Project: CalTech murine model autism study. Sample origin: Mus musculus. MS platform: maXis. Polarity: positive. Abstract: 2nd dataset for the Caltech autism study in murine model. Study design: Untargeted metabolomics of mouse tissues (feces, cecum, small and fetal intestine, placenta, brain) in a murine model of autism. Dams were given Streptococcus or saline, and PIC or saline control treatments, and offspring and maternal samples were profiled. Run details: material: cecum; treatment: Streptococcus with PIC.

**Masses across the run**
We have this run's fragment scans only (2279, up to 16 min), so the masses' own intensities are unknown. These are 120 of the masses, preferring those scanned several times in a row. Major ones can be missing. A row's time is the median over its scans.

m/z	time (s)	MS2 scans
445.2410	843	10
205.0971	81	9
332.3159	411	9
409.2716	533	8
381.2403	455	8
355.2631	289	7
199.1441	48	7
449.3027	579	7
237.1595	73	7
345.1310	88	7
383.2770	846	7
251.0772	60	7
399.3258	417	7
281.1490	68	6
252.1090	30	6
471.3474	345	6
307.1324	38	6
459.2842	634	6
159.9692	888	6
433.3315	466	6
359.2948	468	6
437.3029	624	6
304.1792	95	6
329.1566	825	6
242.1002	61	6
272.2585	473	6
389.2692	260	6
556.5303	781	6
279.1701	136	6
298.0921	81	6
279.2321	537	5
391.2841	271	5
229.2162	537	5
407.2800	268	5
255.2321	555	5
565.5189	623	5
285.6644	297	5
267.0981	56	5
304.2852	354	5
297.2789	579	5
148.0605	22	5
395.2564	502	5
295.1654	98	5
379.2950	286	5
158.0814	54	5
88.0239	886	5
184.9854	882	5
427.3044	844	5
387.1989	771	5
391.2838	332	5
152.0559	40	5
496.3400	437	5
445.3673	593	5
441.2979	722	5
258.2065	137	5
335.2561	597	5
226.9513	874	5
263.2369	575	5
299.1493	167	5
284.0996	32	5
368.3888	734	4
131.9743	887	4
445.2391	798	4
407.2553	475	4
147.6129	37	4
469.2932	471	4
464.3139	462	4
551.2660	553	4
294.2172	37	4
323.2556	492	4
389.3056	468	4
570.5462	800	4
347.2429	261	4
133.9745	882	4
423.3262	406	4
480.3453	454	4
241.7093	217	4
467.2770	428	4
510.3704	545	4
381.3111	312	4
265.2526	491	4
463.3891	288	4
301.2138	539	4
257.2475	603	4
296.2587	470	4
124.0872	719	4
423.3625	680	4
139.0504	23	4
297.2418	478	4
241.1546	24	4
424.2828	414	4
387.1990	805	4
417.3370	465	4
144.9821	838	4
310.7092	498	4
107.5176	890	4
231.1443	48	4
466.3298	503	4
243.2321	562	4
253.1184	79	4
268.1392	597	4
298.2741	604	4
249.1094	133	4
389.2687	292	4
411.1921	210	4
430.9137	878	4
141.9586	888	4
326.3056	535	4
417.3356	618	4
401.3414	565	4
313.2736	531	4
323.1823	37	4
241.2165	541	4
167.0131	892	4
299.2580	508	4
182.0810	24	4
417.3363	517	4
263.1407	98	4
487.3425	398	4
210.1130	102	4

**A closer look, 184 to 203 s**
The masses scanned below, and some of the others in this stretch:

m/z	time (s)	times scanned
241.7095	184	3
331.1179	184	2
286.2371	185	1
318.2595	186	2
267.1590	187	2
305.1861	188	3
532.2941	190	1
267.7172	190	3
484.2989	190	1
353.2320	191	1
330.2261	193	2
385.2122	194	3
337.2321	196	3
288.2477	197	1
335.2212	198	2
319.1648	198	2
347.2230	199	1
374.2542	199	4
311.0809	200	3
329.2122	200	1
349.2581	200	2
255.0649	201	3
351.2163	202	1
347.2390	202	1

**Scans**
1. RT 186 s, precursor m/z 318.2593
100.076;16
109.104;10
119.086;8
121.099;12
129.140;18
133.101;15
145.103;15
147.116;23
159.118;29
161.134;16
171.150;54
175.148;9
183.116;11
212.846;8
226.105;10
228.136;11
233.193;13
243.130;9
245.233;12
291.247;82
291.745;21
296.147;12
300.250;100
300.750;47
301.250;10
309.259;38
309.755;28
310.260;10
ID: Precursor loses H2O to 300.250. Fragments with one fitting formula: 129.140 C7H17N2+.

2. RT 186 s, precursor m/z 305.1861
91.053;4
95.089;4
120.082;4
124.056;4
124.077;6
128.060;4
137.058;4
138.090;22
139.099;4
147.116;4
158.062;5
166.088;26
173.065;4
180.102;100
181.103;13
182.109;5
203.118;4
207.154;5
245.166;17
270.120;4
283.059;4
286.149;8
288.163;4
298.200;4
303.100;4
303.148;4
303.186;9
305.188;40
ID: Ion C17H25N2O3+, likely [M+H]+ of C17H24N2O3; structure open. A better scan would help confirm this. (p = 0.73).
Peak assignments: m/z 124.077 C7H10NO+; m/z 147.116 C11H15+; m/z 180.102 C10H14NO2+; m/z 245.166 C15H21N2O+ (loss of C2H4O2); m/z 305.188 C17H25N2O3+ (precursor)

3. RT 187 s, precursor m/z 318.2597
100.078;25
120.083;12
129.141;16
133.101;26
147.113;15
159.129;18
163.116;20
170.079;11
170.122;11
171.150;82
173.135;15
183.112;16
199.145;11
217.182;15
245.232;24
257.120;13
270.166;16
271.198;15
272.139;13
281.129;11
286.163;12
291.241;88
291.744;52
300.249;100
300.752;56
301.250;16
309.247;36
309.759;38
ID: Precursor loses H2O to 300.249.

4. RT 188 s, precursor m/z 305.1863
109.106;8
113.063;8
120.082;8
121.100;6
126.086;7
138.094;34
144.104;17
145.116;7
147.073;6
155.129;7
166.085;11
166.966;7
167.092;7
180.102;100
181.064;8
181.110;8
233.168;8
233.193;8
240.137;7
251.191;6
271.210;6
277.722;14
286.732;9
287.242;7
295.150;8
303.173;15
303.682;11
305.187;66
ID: Ion formula probably C17H25N2O3+. (p = 0.58).
Peak assignments: m/z 120.082 C8H10N+; m/z 121.100 C9H13+; m/z 166.085 C9H12NO2+; m/z 180.102 C10H14NO2+; m/z 240.137 C16H18NO+; m/z 305.187 C17H25N2O3+ (precursor)

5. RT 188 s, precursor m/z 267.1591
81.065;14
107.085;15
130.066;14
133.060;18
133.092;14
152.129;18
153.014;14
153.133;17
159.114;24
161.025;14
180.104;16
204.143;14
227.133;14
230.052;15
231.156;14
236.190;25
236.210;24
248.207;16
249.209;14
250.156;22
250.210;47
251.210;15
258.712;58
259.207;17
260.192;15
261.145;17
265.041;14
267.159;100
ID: Ion formula probably C15H23O4+. Much of the strong signal is not assigned to this ion.

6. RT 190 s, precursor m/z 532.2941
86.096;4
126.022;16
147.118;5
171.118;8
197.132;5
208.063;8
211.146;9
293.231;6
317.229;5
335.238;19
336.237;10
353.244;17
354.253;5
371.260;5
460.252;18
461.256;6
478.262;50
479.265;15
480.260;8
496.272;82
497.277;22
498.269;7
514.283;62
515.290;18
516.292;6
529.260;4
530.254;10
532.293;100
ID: Ion C26H46NO8S+, likely [M+H]+ of C26H45NO8S; structure open. (p = 0.94). Class: Steroids and steroid derivatives.
Peak assignments: m/z 86.096 C5H12N+; m/z 126.022 C2H8NO3S+; m/z 147.118 C11H15+; m/z 197.132 C15H17+; m/z 208.063 C7H14NO4S+; m/z 460.252 C26H38NO4S+; m/z 478.262 C26H40NO5S+ (loss of 3 H2O); m/z 480.260 C22H42NO8S+ (loss of C4H4); m/z 496.272 C26H42NO6S+ (loss of 2 H2O); m/z 514.283 C26H44NO7S+ (loss of H2O); m/z 532.293 C26H46NO8S+ (precursor)

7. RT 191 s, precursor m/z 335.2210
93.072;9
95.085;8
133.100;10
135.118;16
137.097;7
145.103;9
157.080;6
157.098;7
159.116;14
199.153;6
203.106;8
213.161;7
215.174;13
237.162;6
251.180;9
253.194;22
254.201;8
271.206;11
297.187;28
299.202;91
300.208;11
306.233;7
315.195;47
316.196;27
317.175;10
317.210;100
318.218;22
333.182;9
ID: Ion formula C20H31O4+; adduct and structure open. (p = 0.99).
Peak assignments: m/z 95.085 C7H11+; m/z 133.100 C10H13+; m/z 135.118 C10H15+; m/z 137.097 C9H13O+; m/z 159.116 C12H15+; m/z 203.106 C13H15O2+; m/z 237.162 C18H21+; m/z 251.180 C19H23+; m/z 253.194 C19H25+; m/z 271.206 C19H27O+ (loss of CH2O2 + H2O); m/z 299.202 C20H27O2+ (loss of 2 H2O); m/z 317.210 C20H29O3+ (loss of H2O)

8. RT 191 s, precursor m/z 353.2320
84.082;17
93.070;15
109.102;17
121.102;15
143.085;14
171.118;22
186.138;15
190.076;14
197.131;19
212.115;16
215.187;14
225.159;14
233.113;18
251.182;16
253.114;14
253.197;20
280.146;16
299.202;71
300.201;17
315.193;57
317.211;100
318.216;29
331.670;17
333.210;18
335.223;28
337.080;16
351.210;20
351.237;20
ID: Precursor loses H2O to 335.223, 2 H2O to 317.211, 3 H2O to 299.202. Fragments with one fitting formula: 143.085 C11H11+, 121.102 C9H13+, 109.102 C8H13+, 93.070 C7H9+, 84.082 C5H10N+. Often a marker: 84.082 (lysine or pipecolate immonium); isomers are possible.

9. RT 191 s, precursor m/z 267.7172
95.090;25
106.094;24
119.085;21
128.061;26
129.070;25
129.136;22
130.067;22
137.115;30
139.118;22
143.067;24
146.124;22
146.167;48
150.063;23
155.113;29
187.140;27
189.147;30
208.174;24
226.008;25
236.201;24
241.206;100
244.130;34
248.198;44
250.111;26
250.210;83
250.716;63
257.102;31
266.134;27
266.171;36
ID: Unknown.

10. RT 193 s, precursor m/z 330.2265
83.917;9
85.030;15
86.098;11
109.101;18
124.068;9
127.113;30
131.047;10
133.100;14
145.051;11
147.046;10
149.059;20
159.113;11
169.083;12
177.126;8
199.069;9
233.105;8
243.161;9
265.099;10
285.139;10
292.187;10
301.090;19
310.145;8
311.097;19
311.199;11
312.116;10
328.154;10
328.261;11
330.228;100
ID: acylcarnitine; CAR 10:1;O; C17H31NO5; [M+H]+. The places of the oxygens and of any double bond are not determined.
Peak assignments: m/z 109.101 C8H13+; m/z 127.113 C8H15O+; m/z 133.100 C10H13+; m/z 149.059 C9H9O2+; m/z 243.161 C13H23O4+ (loss of C4H9NO); m/z 330.228 C17H32NO5+ (precursor)

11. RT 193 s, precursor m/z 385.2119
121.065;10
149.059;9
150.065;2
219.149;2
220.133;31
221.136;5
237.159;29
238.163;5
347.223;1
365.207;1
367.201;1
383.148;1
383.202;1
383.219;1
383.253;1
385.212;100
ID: Ion formula C22H29N2O4+; adduct and structure open. (p = 0.99).
Peak assignments: m/z 121.065 C8H9O+; m/z 149.059 C9H9O2+; m/z 219.149 C13H19N2O+; m/z 220.133 C13H18NO2+; m/z 237.159 C13H21N2O2+; m/z 385.212 C22H29N2O4+ (precursor)

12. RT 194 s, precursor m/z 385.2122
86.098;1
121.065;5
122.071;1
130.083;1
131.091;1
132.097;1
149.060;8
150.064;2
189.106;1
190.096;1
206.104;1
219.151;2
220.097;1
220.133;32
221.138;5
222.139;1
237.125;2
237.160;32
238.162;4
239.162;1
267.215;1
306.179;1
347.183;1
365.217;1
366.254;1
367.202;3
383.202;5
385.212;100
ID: Ion formula C22H29N2O4+; adduct and structure open. (p = 0.99).
Peak assignments: m/z 121.065 C8H9O+; m/z 149.060 C9H9O2+; m/z 220.097 C12H14NO3+; m/z 220.133 C13H18NO2+; m/z 237.125 C12H17N2O3+; m/z 237.160 C13H21N2O2+; m/z 367.202 C22H27N2O3+ (loss of H2O); m/z 385.212 C22H29N2O4+ (precursor)

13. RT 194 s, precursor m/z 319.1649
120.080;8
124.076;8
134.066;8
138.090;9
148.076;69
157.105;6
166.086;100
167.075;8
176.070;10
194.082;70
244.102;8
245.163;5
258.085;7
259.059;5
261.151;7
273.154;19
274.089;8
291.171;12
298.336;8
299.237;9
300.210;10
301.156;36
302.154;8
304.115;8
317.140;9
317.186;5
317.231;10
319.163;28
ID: Ion C17H23N2O4+, likely [M+H]+ of C17H22N2O4; structure open. (p = 0.89).
Peak assignments: m/z 120.080 C8H10N+; m/z 124.076 C7H10NO+; m/z 148.076 C9H10NO+; m/z 166.086 C9H12NO2+; m/z 176.070 C10H10NO2+; m/z 194.082 C10H12NO3+; m/z 245.163 C15H21N2O+ (loss of C2H2O3); m/z 291.171 C16H23N2O3+ (loss of CO); m/z 301.156 C17H21N2O3+ (loss of H2O); m/z 319.163 C17H23N2O4+ (precursor)

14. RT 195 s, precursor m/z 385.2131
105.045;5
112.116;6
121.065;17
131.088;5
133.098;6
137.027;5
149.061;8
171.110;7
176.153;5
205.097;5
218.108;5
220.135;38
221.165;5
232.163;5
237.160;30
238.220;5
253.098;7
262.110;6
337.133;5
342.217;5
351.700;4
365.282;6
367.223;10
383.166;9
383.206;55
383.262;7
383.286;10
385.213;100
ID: Ion formula probably C22H29N2O4+.

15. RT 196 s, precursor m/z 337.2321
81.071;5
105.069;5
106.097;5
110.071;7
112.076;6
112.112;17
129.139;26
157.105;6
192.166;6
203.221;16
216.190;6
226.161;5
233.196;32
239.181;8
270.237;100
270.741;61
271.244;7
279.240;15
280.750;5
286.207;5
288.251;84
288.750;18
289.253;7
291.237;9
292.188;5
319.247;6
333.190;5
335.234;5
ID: Fragments with one fitting formula: 129.139 C7H17N2+, 112.112 C7H14N+, 106.097 C3H12N3O+.

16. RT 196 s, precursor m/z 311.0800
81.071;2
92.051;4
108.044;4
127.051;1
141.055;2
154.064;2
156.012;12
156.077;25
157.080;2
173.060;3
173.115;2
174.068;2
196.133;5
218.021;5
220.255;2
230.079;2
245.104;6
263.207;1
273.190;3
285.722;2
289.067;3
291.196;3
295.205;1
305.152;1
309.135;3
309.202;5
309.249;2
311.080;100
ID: Level 3: C12H14N4O4S | [M+H]+ | Sulfadimethoxine or isomer | COc1cc(NS(=O)(=O)c2ccc(N)cc2)nc(OC)n1 Alternative with the same formula: Sulfadoxine (COc1ncnc(NS(=O)(=O)c2ccc(N)cc2)c1OC). (Benzenoids / Benzene and substituted derivatives).
Peak assignments: m/z 108.044 C6H6NO+; m/z 127.051 C5H7N2O2+; m/z 156.012 C6H6NO2S+; m/z 156.077 C6H10N3O2+; m/z 245.104 C12H13N4O2+ (loss of H2O2S); m/z 311.080 C12H15N4O4S+ (precursor)

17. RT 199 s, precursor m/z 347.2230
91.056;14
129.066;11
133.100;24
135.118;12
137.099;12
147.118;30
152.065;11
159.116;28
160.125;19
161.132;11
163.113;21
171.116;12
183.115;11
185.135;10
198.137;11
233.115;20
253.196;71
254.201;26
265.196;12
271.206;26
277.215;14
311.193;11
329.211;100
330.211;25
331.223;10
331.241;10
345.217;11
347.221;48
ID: Ion formula probably C21H31O4+. (p = 0.88).
Chance of each structure for C21H30O4 [M+H]+: CC12CCC(O)CC1=CCC1C2CCC2(C)C1CC1OC12C(=O)CO 0.15; COC(=O)OC1CCC2(C)C(=CCC3C4CCC(=O)C4(C)CCC32)C1 0.04; other 0.81
Peak assignments: m/z 133.100 C10H13+; m/z 135.118 C10H15+; m/z 147.118 C11H15+; m/z 159.116 C12H15+; m/z 161.132 C12H17+; m/z 163.113 C11H15O+; m/z 171.116 C13H15+; m/z 253.196 C19H25+ (loss of C2H6O4); m/z 265.196 C20H25+; m/z 271.206 C19H27O+ (loss of C2H4O3); m/z 277.215 C18H29O2+ (loss of C3H2O2); m/z 329.211 C21H29O3+ (loss of H2O)

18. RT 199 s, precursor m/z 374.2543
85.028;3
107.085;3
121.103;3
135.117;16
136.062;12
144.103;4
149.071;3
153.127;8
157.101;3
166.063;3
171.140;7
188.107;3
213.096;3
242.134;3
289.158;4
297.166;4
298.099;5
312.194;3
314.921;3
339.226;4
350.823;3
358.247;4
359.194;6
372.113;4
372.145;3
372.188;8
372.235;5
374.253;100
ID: Fragments with one fitting formula: 157.101 C12H13+, 144.103 C7H14NO2+, 135.117 C10H15+, 85.028 C4H5O2+.

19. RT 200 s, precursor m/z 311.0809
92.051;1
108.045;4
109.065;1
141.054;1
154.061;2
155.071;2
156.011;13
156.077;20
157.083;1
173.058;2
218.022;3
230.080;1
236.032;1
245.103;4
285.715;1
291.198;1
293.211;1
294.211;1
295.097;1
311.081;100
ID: C12H14N4O4S, seen as [M+H]+. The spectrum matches Sulfadimethoxine, COc1cc(NS(=O)(=O)c2ccc(N)cc2)nc(OC)n1 (MSI level 2). The isomer Sulfadoxine (COc1ncnc(NS(=O)(=O)c2ccc(N)cc2)c1OC) fits about as well. (Benzenoids > Benzene and substituted derivatives).
Peak assignments: m/z 108.045 C6H6NO+; m/z 154.061 C6H8N3O2+; m/z 155.071 C8H11O3+; m/z 156.011 C6H6NO2S+; m/z 156.077 C6H10N3O2+; m/z 218.022 C6H8N3O4S+ (loss of C6H7N); m/z 245.103 C12H13N4O2+ (loss of H2O2S); m/z 311.081 C12H15N4O4S+ (precursor)

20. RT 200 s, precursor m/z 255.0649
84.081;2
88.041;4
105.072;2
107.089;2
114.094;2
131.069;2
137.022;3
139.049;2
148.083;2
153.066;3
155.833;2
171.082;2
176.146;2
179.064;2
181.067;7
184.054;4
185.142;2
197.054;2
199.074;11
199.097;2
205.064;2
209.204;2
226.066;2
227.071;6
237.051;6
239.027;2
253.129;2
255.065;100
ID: Precursor loses CO to 227.071. Fragments with one fitting formula: 84.081 C5H10N+. Often a marker: 84.081 (lysine or pipecolate immonium); isomers are possible. Formula candidates: C9H12N4O3P+, score 0.10.

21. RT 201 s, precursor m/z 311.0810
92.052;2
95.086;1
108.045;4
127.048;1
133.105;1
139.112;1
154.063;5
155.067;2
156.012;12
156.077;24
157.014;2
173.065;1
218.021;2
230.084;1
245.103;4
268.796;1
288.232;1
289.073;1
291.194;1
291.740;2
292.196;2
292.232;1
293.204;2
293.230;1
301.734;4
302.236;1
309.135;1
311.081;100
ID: Level 3: C12H14N4O4S | [M+H]+ | Sulfadimethoxine or isomer | COc1cc(NS(=O)(=O)c2ccc(N)cc2)nc(OC)n1 The isomer Sulfadoxine (COc1ncnc(NS(=O)(=O)c2ccc(N)cc2)c1OC) fits about as well. (Benzenoids > Benzene and substituted derivatives).
Peak assignments: m/z 92.052 C3H10NS+; m/z 108.045 C6H6NO+; m/z 156.012 C6H6NO2S+; m/z 156.077 C6H10N3O2+; m/z 245.103 C12H13N4O2+ (loss of H2O2S); m/z 311.081 C12H15N4O4S+ (precursor)

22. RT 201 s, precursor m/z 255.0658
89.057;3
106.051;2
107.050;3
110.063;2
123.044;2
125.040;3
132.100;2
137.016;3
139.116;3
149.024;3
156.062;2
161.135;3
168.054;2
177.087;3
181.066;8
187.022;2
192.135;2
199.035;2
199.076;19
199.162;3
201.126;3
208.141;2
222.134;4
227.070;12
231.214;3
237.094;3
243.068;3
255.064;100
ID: Ion formula probably C15H11O4+.

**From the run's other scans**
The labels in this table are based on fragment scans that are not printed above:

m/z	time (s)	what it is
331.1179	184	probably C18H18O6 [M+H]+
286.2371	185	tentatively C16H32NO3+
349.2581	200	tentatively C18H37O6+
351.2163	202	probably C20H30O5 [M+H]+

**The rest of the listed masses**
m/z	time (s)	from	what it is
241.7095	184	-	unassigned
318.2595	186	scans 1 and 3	unassigned
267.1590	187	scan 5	tentatively C15H23O4+ (the spectrum may be mixed)
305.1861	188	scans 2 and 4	probably C17H24N2O3 [M+H]+
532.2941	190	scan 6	probably C26H45NO8S [M+H]+
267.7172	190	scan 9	unassigned
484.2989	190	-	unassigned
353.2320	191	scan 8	unassigned
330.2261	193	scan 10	CAR 10:1;O, C17H31NO5 [M+H]+
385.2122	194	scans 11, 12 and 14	C22H29N2O4+
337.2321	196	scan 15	unassigned
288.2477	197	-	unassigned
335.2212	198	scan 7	C20H31O4+
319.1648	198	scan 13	probably C17H22N2O4 [M+H]+
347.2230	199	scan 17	tentatively C21H31O4+
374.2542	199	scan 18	unassigned
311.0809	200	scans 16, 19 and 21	putatively Sulfadimethoxine or an isomer, C12H14N4O4S [M+H]+, often an added standard
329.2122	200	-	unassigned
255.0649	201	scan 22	tentatively C15H11O4+
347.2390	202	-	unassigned